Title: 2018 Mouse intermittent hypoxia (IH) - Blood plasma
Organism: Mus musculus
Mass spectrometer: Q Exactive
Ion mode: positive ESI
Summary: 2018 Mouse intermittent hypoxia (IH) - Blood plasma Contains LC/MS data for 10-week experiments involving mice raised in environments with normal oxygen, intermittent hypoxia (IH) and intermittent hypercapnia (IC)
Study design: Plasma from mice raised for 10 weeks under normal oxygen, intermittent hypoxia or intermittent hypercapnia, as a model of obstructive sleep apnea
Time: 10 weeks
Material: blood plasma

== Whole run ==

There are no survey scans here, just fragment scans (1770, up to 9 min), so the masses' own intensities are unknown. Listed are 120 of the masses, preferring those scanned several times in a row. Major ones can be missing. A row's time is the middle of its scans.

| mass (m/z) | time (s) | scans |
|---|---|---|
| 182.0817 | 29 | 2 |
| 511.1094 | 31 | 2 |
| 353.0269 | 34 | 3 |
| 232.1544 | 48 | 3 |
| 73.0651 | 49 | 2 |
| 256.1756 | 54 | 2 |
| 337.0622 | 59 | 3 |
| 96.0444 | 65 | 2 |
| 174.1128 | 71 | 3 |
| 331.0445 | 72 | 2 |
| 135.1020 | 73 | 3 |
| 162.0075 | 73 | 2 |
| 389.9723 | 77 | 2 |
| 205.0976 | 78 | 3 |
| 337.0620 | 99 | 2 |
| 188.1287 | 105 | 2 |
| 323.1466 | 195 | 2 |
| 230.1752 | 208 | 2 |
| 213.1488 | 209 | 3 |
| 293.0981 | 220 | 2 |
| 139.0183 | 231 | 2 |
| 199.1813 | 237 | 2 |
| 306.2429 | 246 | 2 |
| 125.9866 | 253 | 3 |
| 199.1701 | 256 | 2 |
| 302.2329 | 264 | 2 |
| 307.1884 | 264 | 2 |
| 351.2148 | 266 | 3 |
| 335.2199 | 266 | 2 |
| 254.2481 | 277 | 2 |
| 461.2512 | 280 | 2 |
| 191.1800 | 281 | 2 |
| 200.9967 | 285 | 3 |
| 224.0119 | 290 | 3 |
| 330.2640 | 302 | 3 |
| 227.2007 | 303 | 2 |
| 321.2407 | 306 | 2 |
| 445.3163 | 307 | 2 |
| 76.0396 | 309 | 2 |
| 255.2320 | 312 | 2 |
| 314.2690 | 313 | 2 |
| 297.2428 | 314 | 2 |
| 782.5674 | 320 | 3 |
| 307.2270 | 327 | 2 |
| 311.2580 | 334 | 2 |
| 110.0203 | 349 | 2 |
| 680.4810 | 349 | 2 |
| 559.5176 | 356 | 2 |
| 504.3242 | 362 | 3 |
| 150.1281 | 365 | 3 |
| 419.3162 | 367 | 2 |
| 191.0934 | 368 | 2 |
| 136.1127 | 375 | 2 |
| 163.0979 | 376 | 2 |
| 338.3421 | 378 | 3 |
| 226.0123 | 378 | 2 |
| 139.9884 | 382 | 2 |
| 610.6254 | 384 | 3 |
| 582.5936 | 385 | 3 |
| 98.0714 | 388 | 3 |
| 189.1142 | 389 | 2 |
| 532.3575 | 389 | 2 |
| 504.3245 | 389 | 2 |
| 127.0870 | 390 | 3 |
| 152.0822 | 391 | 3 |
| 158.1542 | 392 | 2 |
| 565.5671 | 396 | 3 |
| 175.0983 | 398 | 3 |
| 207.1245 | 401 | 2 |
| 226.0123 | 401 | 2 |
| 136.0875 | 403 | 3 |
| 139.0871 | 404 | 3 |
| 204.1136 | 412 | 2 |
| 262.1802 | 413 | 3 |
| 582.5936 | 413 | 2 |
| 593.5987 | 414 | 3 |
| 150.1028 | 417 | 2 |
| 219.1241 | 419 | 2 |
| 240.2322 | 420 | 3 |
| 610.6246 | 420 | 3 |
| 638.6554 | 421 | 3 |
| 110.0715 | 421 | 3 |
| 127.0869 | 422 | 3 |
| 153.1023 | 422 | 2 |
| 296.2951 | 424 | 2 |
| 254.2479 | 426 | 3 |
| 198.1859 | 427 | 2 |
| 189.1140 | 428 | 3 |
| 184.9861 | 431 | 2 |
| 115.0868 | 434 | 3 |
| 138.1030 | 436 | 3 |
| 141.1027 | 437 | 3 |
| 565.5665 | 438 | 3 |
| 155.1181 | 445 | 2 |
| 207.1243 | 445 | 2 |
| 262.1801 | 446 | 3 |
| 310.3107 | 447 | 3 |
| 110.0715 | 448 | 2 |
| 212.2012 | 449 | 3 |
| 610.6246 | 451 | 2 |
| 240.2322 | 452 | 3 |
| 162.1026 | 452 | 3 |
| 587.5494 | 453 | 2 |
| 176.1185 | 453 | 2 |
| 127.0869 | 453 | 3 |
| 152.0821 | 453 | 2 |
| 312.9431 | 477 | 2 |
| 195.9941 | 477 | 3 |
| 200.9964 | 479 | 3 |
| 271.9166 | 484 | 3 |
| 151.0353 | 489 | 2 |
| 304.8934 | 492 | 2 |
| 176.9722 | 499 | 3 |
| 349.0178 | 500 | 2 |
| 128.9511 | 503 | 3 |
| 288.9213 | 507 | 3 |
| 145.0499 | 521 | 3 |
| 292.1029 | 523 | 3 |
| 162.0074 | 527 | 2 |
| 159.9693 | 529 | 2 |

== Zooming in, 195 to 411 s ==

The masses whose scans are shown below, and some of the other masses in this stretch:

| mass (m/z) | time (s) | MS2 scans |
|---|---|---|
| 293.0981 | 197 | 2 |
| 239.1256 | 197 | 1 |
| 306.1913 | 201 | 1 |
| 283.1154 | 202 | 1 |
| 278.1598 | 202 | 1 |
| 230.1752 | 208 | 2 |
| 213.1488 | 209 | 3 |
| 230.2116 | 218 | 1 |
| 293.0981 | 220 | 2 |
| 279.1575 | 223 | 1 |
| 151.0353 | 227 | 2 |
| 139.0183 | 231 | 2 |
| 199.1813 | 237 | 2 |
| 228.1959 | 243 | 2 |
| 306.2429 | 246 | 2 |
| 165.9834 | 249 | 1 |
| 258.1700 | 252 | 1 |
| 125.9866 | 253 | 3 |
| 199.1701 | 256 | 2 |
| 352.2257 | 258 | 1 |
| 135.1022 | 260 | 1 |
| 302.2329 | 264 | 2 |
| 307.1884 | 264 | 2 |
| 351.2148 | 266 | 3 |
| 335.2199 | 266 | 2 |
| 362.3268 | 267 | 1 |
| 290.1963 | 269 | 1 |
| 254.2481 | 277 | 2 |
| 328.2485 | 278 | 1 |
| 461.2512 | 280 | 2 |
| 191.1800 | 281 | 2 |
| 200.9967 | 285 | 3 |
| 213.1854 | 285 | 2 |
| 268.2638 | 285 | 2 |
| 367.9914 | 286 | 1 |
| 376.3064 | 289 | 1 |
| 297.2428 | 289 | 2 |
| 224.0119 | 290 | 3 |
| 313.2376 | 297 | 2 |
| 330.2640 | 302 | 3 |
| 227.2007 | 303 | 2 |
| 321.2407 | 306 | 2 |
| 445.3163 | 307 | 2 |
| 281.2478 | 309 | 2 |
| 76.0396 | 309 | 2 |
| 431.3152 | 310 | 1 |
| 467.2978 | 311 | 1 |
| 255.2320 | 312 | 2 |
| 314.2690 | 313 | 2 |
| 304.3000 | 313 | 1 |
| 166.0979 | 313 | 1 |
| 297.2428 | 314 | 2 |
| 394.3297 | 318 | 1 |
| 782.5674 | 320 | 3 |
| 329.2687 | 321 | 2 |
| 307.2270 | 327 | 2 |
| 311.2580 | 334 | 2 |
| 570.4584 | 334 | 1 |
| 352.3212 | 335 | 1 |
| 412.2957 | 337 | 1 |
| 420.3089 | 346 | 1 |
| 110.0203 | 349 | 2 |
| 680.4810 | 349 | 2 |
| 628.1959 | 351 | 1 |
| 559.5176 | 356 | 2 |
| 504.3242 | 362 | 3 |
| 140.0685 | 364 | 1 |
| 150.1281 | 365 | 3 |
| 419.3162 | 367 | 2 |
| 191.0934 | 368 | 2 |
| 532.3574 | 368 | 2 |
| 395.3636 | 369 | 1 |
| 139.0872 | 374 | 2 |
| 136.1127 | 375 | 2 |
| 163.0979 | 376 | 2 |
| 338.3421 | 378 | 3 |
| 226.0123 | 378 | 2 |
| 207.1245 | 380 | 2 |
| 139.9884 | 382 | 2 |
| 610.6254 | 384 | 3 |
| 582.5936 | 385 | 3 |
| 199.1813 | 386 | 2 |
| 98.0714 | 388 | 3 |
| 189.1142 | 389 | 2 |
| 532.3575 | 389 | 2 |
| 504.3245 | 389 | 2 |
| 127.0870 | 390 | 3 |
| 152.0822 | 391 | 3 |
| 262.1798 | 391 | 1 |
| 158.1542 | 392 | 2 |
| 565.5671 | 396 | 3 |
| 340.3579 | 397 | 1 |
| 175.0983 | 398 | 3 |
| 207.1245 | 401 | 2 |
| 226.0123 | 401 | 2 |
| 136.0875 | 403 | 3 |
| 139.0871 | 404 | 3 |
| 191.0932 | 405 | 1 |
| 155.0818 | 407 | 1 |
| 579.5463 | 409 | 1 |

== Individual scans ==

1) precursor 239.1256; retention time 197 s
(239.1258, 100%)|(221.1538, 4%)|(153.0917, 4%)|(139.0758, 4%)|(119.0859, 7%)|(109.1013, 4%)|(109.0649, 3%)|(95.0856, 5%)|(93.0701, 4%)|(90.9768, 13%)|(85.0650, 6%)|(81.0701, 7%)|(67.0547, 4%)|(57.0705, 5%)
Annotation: Best ion formula, uncertain: C11H20NaO4+. A better scan would help confirm this.
Peak formulas, by exact mass: m/z 57.0705 C4H9+; m/z 67.0547 C5H7+; m/z 81.0701 C6H9+; m/z 85.0650 C5H9O+; m/z 93.0701 C7H9+; m/z 95.0856 C7H11+; m/z 109.0649 C7H9O+; m/z 109.1013 C8H13+; m/z 119.0859 C9H11+; m/z 139.0758 C8H11O2+; m/z 153.0917 C9H13O2+; m/z 239.1258 precursor
Structure candidates for C11H20O4 [M+Na]+, most likely first: Dimethyl azelate, COC(=O)CCCCCCCC(=O)OC: 0.16; 10-Methoxy-10-oxodecanoic acid, COC(=O)CCCCCCCCC(=O)O: 0.03; not listed: 0.81

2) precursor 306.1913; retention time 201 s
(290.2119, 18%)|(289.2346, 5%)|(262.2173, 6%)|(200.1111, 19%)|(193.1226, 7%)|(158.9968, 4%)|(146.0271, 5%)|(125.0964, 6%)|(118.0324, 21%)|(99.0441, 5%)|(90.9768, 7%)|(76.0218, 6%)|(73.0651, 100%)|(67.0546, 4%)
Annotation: Low-mass fragments fit 125.0964 C8H13O+, 73.0651 C4H9O+. No confident formula. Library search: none.

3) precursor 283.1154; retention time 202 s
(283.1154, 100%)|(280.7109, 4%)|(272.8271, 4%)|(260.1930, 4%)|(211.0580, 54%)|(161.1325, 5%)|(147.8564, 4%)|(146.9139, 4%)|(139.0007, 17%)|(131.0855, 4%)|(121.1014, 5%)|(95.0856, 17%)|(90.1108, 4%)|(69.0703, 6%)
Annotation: Best ion formula, uncertain: C12H20NaO6+.
Peak formulas, by exact mass: m/z 69.0703 C5H9+; m/z 95.0856 C7H11+; m/z 121.1014 C9H13+; m/z 131.0855 C10H11+; m/z 139.0007 C4H4NaO4+; m/z 211.0580 C8H12NaO5+ loss of C4H8O; m/z 283.1154 precursor

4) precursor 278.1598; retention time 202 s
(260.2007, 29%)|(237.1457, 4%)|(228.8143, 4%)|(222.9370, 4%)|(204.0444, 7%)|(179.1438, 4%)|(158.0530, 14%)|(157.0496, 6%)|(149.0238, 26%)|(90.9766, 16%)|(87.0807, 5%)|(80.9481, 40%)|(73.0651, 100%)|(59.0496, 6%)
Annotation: Best ion formula, uncertain: C12H24NO6+. Another ion of the same compound would help confirm this.
Peak formulas, by exact mass: m/z 59.0496 C3H7O+; m/z 73.0651 C4H9O+; m/z 87.0807 C5H11O+; m/z 149.0238 C8H5O3+

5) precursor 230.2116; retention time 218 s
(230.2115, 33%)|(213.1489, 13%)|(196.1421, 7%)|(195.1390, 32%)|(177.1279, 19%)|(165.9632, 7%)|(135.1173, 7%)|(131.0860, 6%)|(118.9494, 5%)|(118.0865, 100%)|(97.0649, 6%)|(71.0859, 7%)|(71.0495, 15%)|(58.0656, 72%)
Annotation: Best ion formula, uncertain: C13H28NO2+.
Peak formulas, by exact mass: m/z 58.0656 C3H8N+; m/z 71.0495 C4H7O+; m/z 71.0859 C5H11+; m/z 97.0649 C6H9O+; m/z 118.0865 C5H12NO2+; m/z 135.1173 C10H15+; m/z 230.2115 precursor

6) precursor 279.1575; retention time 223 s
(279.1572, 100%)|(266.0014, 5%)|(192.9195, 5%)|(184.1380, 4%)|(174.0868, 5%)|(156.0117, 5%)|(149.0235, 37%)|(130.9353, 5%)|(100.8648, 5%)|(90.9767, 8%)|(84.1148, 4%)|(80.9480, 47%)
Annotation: Ion formula C14H24NaO4+; adduct and structure open. Another ion of the same compound would help confirm this.

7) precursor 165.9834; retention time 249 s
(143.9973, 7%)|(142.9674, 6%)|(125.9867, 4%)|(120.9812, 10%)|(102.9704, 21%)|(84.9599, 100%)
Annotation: Reads as inorganic or metal-containing ion.

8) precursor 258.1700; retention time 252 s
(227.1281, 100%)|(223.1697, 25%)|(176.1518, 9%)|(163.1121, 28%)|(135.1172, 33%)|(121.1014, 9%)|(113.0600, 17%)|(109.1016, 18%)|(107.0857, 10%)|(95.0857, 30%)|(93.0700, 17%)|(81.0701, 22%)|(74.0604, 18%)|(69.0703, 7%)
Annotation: Best ion formula, uncertain: C13H24NO4+.
Peak formulas, by exact mass: m/z 69.0703 C5H9+; m/z 74.0604 C3H8NO+; m/z 81.0701 C6H9+; m/z 93.0700 C7H9+; m/z 95.0857 C7H11+; m/z 107.0857 C8H11+; m/z 109.1016 C8H13+; m/z 113.0600 C6H9O2+; m/z 121.1014 C9H13+; m/z 135.1172 C10H15+; m/z 163.1121 C11H15O+; m/z 227.1281 C12H19O4+ loss of CH5N

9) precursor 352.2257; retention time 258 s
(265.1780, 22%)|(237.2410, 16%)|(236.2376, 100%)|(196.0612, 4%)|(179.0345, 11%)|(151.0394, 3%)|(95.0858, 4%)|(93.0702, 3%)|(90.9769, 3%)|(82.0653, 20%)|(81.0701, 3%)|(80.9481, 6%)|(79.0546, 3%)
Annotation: Ion formula C16H35NO5P+; adduct and structure open. Some main peaks are unassigned, so the spectrum may be mixed.

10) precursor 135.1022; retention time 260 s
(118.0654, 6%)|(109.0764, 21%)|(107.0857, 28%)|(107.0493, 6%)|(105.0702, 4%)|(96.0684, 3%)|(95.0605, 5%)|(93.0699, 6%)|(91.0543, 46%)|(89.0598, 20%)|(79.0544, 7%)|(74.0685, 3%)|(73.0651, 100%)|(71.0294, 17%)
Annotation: Tentatively 2-(2-Ethoxyethoxy)ethanol, CCOCCOCCO (C6H14O3, [M+H]+).
Peak formulas, by exact mass: m/z 73.0651 C4H9O+ loss of C2H6O2; m/z 89.0598 C4H9O2+ loss of C2H6O
Structure candidates for C6H14O3 [M+H]+, most likely first: 2-(2-Ethoxyethoxy)ethanol, CCOCCOCCO: 0.65; not listed: 0.35

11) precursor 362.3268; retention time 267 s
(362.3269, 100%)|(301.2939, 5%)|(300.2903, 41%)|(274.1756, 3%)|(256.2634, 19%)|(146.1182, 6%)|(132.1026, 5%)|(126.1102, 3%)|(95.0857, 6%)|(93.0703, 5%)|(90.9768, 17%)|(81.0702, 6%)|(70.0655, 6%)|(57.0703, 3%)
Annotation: Best ion formula, uncertain: C20H44NO4+.
Peak formulas, by exact mass: m/z 57.0703 C4H9+; m/z 70.0655 C4H8N+; m/z 81.0702 C6H9+; m/z 93.0703 C7H9+; m/z 95.0857 C7H11+; m/z 132.1026 C6H14NO2+; m/z 146.1182 C7H16NO2+; m/z 256.2634 C16H34NO+; m/z 300.2903 C18H38NO2+ loss of C2H6O2; m/z 362.3269 precursor
Structure candidates, most likely first: CCCCCCCCCCCCN(CCOCCO)CCOCCO as [M+H]+: 0.16; 2-[hexadecyl(2-hydroxyethoxy)amino]oxyethanol, CCCCCCCCCCCCCCCCN(OCCO)OCCO as [M+H]+: 0.08; Solutol HS 15, CCCCCCC(O)CCCCCCCCCCC(=O)OCCO as [M+NH4]+: 0.07; not listed: 0.69

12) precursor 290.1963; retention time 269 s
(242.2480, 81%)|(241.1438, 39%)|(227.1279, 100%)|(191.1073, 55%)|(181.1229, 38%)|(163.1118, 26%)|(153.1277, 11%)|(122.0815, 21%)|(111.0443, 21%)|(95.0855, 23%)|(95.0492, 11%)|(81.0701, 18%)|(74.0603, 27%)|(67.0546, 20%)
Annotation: Best ion formula, uncertain: C14H28NO5+. This spectrum alone may not be enough to confirm it.
Peak formulas, by exact mass: m/z 67.0546 C5H7+; m/z 74.0603 C3H8NO+; m/z 81.0701 C6H9+; m/z 95.0492 C6H7O+; m/z 95.0855 C7H11+; m/z 111.0443 C6H7O2+; m/z 122.0815 C4H12NO3+; m/z 153.1277 C10H17O+; m/z 163.1118 C11H15O+; m/z 181.1229 C11H17O2+; m/z 191.1073 C12H15O2+; m/z 227.1279 C12H19O4+; m/z 241.1438 C13H21O4+

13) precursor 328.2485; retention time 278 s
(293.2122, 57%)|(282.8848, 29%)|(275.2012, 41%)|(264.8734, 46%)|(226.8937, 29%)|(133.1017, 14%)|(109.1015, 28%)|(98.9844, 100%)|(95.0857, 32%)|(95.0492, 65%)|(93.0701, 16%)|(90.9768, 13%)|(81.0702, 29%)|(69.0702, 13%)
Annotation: C18H34NO4+; most likely C18H30O4 as [M+NH4]+. No structure assigned.
Peak formulas, by exact mass: m/z 69.0702 C5H9+; m/z 81.0702 C6H9+; m/z 93.0701 C7H9+; m/z 95.0492 C6H7O+; m/z 95.0857 C7H11+; m/z 109.1015 C8H13+; m/z 133.1017 C10H13+; m/z 275.2012 C18H27O2+ loss of 2 H2O + NH3; m/z 293.2122 C18H29O3+ loss of H2O + NH3

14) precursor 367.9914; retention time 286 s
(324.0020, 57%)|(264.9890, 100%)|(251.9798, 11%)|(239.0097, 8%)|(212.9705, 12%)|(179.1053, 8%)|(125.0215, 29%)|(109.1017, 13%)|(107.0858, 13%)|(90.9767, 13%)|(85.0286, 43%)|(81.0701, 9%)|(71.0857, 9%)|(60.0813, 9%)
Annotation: Mass differences fit CO2 to 324.0020. Low-mass fragments fit 109.1017 C8H13+, 107.0858 C8H11+, 85.0286 C4H5O2+, 81.0701 C6H9+, 71.0857 C5H11+, 60.0813 C3H10N+. Candidate ion formulas, none certain: C8H13NNaO10P2+, score 0.11. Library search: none.

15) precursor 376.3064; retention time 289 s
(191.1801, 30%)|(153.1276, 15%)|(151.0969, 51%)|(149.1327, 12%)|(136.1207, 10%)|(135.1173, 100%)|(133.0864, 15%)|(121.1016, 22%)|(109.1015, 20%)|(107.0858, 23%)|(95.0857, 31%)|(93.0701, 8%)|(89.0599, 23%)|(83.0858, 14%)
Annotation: C20H42NO5+; most likely C20H38O5 as [M+NH4]+. No structure assigned.
Peak formulas, by exact mass: m/z 83.0858 C6H11+; m/z 93.0701 C7H9+; m/z 95.0857 C7H11+; m/z 107.0858 C8H11+; m/z 109.1015 C8H13+; m/z 121.1016 C9H13+; m/z 135.1173 C10H15+; m/z 149.1327 C11H17+; m/z 151.0969 C6H15O4+; m/z 153.1276 C10H17O+; m/z 191.1801 C14H23+

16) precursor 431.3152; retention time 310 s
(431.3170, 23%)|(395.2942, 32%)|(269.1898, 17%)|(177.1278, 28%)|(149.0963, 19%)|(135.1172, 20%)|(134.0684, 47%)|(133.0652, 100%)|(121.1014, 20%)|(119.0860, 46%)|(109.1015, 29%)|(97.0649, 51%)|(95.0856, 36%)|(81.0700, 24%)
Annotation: Mass differences fit 2 H2O to 395.2942. Low-mass fragments fit 149.0963 C10H13O+, 135.1172 C10H15+, 121.1014 C9H13+, 119.0860 C9H11+, 109.1015 C8H13+, 97.0649 C6H9O+, 95.0856 C7H11+, 81.0700 C6H9+. No confident formula. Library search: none.

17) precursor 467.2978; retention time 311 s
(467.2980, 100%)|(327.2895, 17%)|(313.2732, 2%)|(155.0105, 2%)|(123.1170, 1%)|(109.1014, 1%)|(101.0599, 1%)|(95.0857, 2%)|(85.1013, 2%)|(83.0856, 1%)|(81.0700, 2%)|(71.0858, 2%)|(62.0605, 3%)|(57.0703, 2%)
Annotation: C24H44NaO7+; most likely C24H44O7 as [M+Na]+. No structure assigned. Another ion of the same compound would help confirm this.
Peak formulas, by exact mass: m/z 57.0703 C4H9+; m/z 71.0858 C5H11+; m/z 81.0700 C6H9+; m/z 83.0856 C6H11+; m/z 85.1013 C6H13+; m/z 95.0857 C7H11+; m/z 101.0599 C5H9O2+; m/z 109.1014 C8H13+; m/z 123.1170 C9H15+; m/z 313.2732 C19H37O3+; m/z 327.2895 C20H39O3+; m/z 467.2980 precursor

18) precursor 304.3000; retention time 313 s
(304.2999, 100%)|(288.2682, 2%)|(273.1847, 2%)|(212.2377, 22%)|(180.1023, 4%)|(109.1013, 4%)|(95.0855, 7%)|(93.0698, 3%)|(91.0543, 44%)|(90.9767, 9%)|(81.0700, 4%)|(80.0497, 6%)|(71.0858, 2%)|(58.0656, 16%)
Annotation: [M]+ of C21H38N; probably Benzododecinium, CCCCCCCCCCCC[N+](C)(C)Cc1ccccc1 or a near isomer.
Peak formulas, by exact mass: m/z 58.0656 C3H8N+; m/z 71.0858 C5H11+; m/z 80.0497 C5H6N+; m/z 81.0700 C6H9+; m/z 91.0543 C7H7+; m/z 93.0698 C7H9+; m/z 95.0855 C7H11+; m/z 109.1013 C8H13+; m/z 212.2377 C14H30N+ loss of C7H8; m/z 288.2682 C20H34N+ loss of CH4; m/z 304.2999 precursor

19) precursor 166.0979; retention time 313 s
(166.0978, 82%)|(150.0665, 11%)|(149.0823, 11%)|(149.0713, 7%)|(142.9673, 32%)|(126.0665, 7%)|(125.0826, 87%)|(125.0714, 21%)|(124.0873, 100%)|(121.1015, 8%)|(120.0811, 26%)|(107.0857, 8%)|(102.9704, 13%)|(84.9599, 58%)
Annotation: Best ion formula, uncertain: C8H12N3O+.

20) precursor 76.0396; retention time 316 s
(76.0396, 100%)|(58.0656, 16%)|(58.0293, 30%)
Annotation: Best ion formula, uncertain: C2H6NO2+.
Peak formulas, by exact mass: m/z 58.0293 C2H4NO+ loss of H2O; m/z 76.0396 precursor
Structure candidates for C2H5NO2 [M+H]+, most likely first: Glycine, NCC(=O)O: 0.09; 2-hydroxyacetamide, NC(=O)CO: 0.09; 2-aminooxiran-2-ol, NC1(O)CO1: 0.05; 3-aminooxiran-2-ol, NC1OC1O: 0.04; Acetohydroxamic acid, CC(=O)NO: 0.04; not listed: 0.69

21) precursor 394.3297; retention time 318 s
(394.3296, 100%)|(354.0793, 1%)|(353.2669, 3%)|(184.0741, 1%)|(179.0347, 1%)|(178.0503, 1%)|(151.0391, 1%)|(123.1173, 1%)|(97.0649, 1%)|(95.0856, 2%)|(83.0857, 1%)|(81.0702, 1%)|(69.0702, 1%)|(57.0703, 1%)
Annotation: Low-mass fragments fit 123.1173 C9H15+, 97.0649 C6H9O+, 95.0856 C7H11+, 83.0857 C6H11+, 81.0702 C6H9+, 69.0702 C5H9+, 57.0703 C4H9+. No confident formula. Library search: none.

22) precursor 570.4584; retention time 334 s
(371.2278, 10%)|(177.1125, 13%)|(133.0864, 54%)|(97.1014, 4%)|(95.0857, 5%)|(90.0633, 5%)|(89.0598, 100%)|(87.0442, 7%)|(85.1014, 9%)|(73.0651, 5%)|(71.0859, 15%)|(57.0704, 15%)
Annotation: Tentatively CCCCCCCCCCCCCOCCOCCOCCOCCOCCOCCOCCOCCO or a related isomer (C29H60O9, [M+NH4]+).
Peak formulas, by exact mass: m/z 57.0704 C4H9+; m/z 71.0859 C5H11+; m/z 73.0651 C4H9O+; m/z 85.1014 C6H13+; m/z 87.0442 C4H7O2+; m/z 89.0598 C4H9O2+; m/z 95.0857 C7H11+; m/z 133.0864 C6H13O3+; m/z 177.1125 C8H17O4+; m/z 371.2278 C16H35O9+

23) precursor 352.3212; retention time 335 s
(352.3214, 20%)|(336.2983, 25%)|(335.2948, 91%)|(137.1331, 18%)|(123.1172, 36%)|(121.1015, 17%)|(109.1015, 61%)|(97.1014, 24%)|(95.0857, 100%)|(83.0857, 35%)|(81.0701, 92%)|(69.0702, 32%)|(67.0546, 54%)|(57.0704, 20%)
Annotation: A weak lead: FA 22:3, C22H38O2, [M+NH4]+.
Peak formulas, by exact mass: m/z 57.0704 C4H9+; m/z 67.0546 C5H7+; m/z 69.0702 C5H9+; m/z 81.0701 C6H9+; m/z 83.0857 C6H11+; m/z 95.0857 C7H11+; m/z 97.1014 C7H13+; m/z 109.1015 C8H13+; m/z 121.1015 C9H13+; m/z 123.1172 C9H15+; m/z 137.1331 C10H17+; m/z 335.2948 C22H39O2+ loss of NH3; m/z 352.3214 precursor

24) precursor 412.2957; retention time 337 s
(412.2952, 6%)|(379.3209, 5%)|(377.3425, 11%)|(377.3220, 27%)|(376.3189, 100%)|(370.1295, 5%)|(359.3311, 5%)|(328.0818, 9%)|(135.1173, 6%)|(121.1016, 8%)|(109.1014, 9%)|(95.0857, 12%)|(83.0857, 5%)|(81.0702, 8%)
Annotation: Mass differences fit HCl to 376.3189. Low-mass fragments fit 135.1173 C10H15+, 121.1016 C9H13+, 109.1014 C8H13+, 95.0857 C7H11+, 81.0702 C6H9+. No confident formula. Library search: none.

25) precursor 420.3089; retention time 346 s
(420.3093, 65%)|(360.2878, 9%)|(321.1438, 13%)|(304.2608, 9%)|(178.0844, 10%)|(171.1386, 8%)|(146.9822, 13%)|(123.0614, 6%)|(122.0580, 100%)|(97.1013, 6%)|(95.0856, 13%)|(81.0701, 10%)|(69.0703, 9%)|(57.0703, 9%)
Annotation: Best ion formula, uncertain: C23H43NNaO4+. Another ion of the same compound would help confirm this.
Peak formulas, by exact mass: m/z 57.0703 C4H9+; m/z 69.0703 C5H9+; m/z 81.0701 C6H9+; m/z 95.0856 C7H11+; m/z 97.1013 C7H13+; m/z 122.0580 C5H9NNaO+; m/z 171.1386 C10H19O2+; m/z 178.0844 C8H13NNaO2+; m/z 304.2608 C18H35NNaO+; m/z 360.2878 C21H39NNaO2+ loss of C2H4O2; m/z 420.3093 precursor

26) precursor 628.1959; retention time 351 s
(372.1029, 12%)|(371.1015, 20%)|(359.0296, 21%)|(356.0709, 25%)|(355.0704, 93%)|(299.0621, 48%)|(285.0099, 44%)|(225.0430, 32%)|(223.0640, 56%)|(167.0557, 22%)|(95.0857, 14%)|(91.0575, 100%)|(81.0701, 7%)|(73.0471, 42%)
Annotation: Reads as siloxane background ion.

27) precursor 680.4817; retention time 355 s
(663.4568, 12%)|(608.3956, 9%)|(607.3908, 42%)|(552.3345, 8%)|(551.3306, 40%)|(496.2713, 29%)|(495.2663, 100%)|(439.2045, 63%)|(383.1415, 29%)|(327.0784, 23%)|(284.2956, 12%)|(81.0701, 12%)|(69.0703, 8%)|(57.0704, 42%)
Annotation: [M+NH4]+ of C42H63O4P; probably Tris(2,4-di-tert-butylphenyl)phosphate, CC(C)(C)c1ccc(OP(=O)(Oc2ccc(C(C)(C)C)cc2C(C)(C)C)Oc2ccc(C(C)(C)C)cc2C(C)(C)C)c(C(C)(C)C)c1 or a near isomer.
Peak formulas, by exact mass: m/z 57.0704 C4H9+; m/z 69.0703 C5H9+; m/z 81.0701 C6H9+; m/z 284.2956 C18H38NO+; m/z 327.0784 C18H16O4P+; m/z 383.1415 C22H24O4P+; m/z 439.2045 C26H32O4P+; m/z 495.2663 C30H40O4P+; m/z 551.3306 C34H48O4P+; m/z 607.3908 C38H56O4P+ loss of C4H11N; m/z 663.4568 C42H64O4P+ loss of NH3
Structure candidates for C42H63O4P [M+NH4]+, most likely first: Tris(2,4-di-tert-butylphenyl)phosphate, CC(C)(C)c1ccc(OP(=O)(Oc2ccc(C(C)(C)C)cc2C(C)(C)C)Oc2ccc(C(C)(C)C)cc2C(C)(C)C)c(C(C)(C)C)c1: 0.47; not listed: 0.53

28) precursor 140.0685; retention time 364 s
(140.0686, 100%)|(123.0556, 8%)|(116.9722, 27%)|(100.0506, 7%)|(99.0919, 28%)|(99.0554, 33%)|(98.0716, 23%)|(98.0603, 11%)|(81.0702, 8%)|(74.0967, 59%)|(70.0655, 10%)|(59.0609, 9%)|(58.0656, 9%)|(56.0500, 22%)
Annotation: Low-mass fragments fit 100.0506 C3H6N3O+, 99.0554 C4H7N2O+, 98.0716 C4H8N3+, 98.0603 C5H8NO+, 70.0655 C4H8N+, 59.0609 C2H7N2+, 58.0656 C3H8N+, 56.0500 C3H6N+. No confident formula. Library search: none.

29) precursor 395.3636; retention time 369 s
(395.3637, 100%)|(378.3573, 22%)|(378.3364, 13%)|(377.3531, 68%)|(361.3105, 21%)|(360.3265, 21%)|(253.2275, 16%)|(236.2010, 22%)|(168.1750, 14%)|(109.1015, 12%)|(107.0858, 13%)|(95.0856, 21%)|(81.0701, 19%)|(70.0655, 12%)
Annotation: C24H47N2O2+; most likely C24H46N2O2 as [M+H]+. No structure assigned.
Peak formulas, by exact mass: m/z 70.0655 C4H8N+; m/z 81.0701 C6H9+; m/z 95.0856 C7H11+; m/z 107.0858 C8H11+; m/z 109.1015 C8H13+; m/z 168.1750 C11H22N+; m/z 236.2010 C15H26NO+; m/z 253.2275 C15H29N2O+; m/z 360.3265 C24H42NO+ loss of H2O + NH3; m/z 377.3531 C24H45N2O+ loss of H2O; m/z 378.3364 C24H44NO2+ loss of NH3; m/z 395.3637 precursor

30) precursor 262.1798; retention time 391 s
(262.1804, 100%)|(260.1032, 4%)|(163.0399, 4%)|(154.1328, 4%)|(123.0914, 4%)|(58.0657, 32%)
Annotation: Best ion formula, uncertain: C16H24NO2+.
Peak formulas, by exact mass: m/z 58.0657 C3H8N+; m/z 262.1804 precursor

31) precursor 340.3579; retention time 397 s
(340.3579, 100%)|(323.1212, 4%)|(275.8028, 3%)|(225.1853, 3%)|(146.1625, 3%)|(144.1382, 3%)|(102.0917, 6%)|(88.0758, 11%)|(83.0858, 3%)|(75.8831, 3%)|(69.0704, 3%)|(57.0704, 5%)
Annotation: Tentatively Docosanamide, CCCCCCCCCCCCCCCCCCCCCC(N)=O or a related isomer (C22H45NO, [M+H]+).
Peak formulas, by exact mass: m/z 57.0704 C4H9+; m/z 69.0704 C5H9+; m/z 83.0858 C6H11+; m/z 88.0758 C4H10NO+; m/z 102.0917 C5H12NO+; m/z 144.1382 C8H18NO+; m/z 340.3579 precursor

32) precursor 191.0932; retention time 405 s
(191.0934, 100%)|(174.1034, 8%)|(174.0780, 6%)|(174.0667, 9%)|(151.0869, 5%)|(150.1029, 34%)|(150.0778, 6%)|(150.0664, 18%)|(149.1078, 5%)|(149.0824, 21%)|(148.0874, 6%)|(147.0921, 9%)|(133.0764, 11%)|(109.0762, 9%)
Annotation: Best ion formula, uncertain: C9H11N4O+.
Peak formulas, by exact mass: m/z 109.0762 C6H9N2+ loss of C3H2N2O; m/z 133.0764 C8H9N2+ loss of CH2N2O; m/z 148.0874 C8H10N3+ loss of HNCO; m/z 149.0824 C7H9N4+ loss of C2H2O; m/z 150.0664 C7H8N3O+ loss of C2H3N; m/z 151.0869 C8H11N2O+ loss of CN2; m/z 174.0667 C9H8N3O+ loss of NH3; m/z 191.0934 precursor

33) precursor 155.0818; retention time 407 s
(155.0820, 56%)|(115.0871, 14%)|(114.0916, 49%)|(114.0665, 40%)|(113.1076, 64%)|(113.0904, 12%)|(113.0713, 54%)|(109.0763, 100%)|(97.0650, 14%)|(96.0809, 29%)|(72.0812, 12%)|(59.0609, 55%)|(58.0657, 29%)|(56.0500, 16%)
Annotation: Best ion formula, uncertain: C7H11N2O2+.
Peak formulas, by exact mass: m/z 56.0500 C3H6N+ loss of C4H5NO2; m/z 58.0657 C3H8N+ loss of C4H3NO2; m/z 59.0609 C2H7N2+ loss of C5H4O2; m/z 72.0812 C4H10N+ loss of C3HNO2; m/z 96.0809 C6H10N+ loss of CHNO2; m/z 97.0650 C6H9O+ loss of CH2N2O; m/z 109.0763 C6H9N2+ loss of CH2O2; m/z 113.0713 C5H9N2O+ loss of C2H2O; m/z 155.0820 precursor

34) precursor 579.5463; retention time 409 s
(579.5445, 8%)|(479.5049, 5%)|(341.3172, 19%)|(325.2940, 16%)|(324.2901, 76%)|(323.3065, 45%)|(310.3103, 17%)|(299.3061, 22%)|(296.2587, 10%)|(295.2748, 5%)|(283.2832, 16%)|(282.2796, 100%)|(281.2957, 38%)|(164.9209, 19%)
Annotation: C36H71N2O3+; most likely C36H70N2O3 as [M+H]+. No structure assigned.
Peak formulas, by exact mass: m/z 281.2957 C18H37N2+; m/z 282.2796 C18H36NO+; m/z 295.2748 C18H35N2O+; m/z 296.2587 C18H34NO2+; m/z 299.3061 C18H39N2O+; m/z 310.3103 C20H40NO+; m/z 323.3065 C20H39N2O+; m/z 324.2901 C20H38NO2+; m/z 341.3172 C20H41N2O2+; m/z 579.5445 precursor
Structure candidates for C36H70N2O3 [M+H]+, most likely first: CCCCCCCCCCCCCCCC(=O)NCCN(C(C)=O)C(=O)CCCCCCCCCCCCCCC (in silico): 0.13; CCCCCCCCCCCCCCCC(=O)N(CCNC(C)=O)C(=O)CCCCCCCCCCCCCCC (in silico): 0.03; not listed: 0.84

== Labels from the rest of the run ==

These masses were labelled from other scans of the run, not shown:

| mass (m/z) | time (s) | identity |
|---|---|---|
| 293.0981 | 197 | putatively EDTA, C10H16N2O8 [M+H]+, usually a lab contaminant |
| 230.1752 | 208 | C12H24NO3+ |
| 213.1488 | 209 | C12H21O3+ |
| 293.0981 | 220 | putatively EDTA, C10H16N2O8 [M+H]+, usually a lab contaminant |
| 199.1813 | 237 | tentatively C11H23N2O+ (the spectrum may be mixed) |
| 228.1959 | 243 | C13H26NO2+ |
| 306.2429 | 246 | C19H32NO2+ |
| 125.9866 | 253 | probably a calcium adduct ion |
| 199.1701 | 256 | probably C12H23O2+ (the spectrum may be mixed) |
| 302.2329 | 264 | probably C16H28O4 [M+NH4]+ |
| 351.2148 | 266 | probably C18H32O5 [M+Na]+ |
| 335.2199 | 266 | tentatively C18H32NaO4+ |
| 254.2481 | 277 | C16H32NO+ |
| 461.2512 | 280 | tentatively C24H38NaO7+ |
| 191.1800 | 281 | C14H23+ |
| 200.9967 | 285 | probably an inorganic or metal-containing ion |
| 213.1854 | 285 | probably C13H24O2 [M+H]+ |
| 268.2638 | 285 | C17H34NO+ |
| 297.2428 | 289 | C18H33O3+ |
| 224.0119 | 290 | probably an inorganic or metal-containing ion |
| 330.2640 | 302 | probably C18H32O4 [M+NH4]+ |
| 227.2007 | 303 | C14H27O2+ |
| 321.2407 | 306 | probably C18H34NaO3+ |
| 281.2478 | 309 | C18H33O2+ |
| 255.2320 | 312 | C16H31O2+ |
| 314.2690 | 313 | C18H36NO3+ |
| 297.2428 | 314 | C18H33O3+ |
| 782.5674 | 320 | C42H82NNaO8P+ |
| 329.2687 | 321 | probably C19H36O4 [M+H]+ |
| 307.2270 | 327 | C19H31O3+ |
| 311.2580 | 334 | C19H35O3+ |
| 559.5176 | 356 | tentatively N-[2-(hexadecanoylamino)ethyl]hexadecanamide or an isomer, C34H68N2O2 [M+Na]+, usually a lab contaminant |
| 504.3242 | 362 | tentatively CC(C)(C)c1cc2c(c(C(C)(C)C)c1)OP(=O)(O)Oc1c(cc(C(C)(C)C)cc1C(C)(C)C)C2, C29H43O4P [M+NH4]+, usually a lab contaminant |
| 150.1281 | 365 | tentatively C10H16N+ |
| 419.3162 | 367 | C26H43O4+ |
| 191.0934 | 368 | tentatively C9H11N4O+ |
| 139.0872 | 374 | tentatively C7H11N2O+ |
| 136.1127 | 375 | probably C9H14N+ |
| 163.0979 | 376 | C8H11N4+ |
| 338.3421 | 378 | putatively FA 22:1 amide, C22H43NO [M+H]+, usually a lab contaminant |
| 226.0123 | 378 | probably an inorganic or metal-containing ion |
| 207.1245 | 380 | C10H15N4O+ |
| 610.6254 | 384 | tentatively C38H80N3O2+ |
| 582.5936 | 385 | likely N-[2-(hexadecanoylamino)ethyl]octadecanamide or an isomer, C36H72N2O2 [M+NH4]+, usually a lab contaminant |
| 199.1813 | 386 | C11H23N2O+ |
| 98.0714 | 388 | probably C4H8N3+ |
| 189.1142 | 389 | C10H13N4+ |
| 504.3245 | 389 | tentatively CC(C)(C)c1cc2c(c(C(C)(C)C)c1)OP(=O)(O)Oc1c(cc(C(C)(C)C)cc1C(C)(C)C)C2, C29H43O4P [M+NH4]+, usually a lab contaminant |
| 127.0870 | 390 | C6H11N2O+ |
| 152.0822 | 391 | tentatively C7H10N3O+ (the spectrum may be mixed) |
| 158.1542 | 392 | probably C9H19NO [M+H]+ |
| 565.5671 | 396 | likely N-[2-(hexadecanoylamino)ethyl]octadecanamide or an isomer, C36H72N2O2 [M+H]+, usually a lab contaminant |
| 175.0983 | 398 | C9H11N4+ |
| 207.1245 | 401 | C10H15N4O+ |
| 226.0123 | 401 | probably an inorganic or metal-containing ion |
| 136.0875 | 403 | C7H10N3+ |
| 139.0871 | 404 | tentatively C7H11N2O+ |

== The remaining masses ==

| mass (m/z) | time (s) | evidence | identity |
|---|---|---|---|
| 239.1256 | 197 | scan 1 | tentatively C11H20NaO4+ |
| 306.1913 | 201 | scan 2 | not assigned |
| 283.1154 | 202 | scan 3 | tentatively C12H20NaO6+ |
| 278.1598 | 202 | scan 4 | tentatively C12H24NO6+ |
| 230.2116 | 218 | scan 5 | tentatively C13H28NO2+ |
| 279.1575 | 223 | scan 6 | probably C14H24NaO4+ |
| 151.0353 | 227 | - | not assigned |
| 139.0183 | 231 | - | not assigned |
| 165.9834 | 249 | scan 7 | probably an inorganic or metal-containing ion |
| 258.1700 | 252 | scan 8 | tentatively C13H24NO4+ |
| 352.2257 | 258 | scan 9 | probably C16H35NO5P+ (the spectrum may be mixed) |
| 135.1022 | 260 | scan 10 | tentatively 2-(2-Ethoxyethoxy)ethanol, C6H14O3 [M+H]+, usually a lab contaminant |
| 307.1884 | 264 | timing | probably [M+Na]+ of the molecule that gives 302.2329 (C16H28O4) |
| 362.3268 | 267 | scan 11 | tentatively C20H44NO4+ |
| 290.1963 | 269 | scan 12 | tentatively C14H28NO5+ |
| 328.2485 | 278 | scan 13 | probably C18H30O4 [M+NH4]+ |
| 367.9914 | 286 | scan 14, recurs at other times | not assigned (perhaps background, or a peak's tail) |
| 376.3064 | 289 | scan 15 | probably C20H38O5 [M+NH4]+ |
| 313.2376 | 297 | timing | probably [M+H]+ of the molecule that gives 330.2640 (C18H32O4) |
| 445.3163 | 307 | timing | probably [M+H]+ of the molecule that gives 467.2978 (C24H44O7) |
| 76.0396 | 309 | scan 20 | tentatively C2H6NO2+ |
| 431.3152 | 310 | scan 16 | not assigned |
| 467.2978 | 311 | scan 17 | probably C24H44O7 [M+Na]+ |
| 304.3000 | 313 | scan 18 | likely Benzododecinium or an isomer, C21H38N [M]+, usually a lab contaminant |
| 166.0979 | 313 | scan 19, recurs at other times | tentatively C8H12N3O+ (perhaps background, or a peak's tail) |
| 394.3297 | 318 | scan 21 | not assigned |
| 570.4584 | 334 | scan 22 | tentatively CCCCCCCCCCCCCOCCOCCOCCOCCOCCOCCOCCOCCO or an isomer, C29H60O9 [M+NH4]+, usually a lab contaminant |
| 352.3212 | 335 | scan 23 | tentatively FA 22:3, C22H38O2 [M+NH4]+ |
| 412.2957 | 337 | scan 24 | not assigned |
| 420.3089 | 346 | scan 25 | tentatively C23H43NNaO4+ |
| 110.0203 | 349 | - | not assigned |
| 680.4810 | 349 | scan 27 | likely Tris(2,4-di-tert-butylphenyl)phosphate or an isomer, C42H63O4P [M+NH4]+, usually a lab contaminant |
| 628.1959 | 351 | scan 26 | probably a siloxane background ion |
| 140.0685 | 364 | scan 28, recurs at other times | not assigned (perhaps background, or a peak's tail) |
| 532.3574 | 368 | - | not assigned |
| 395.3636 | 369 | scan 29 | probably C24H46N2O2 [M+H]+ |
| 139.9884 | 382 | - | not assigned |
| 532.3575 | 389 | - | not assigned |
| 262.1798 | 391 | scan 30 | tentatively C16H24NO2+ |
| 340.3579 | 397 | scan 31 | tentatively Docosanamide or an isomer, C22H45NO [M+H]+, usually a lab contaminant |
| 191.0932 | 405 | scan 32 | tentatively C9H11N4O+ |
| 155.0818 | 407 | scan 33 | tentatively C7H11N2O2+ |
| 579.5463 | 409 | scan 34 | probably C36H70N2O3 [M+H]+ |

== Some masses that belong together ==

- At 264 s, 2 masses probably come from one molecule, C16H28O4: 302.2329 [M+NH4]+ and 307.1884 [M+Na]+.
- At 302 s, 2 masses probably come from one molecule, C18H32O4: 330.2640 [M+NH4]+ and 313.2376 [M+H]+.
- At 311 s, 2 masses probably come from one molecule, C24H44O7: 467.2978 [M+Na]+ and 445.3163 [M+H]+.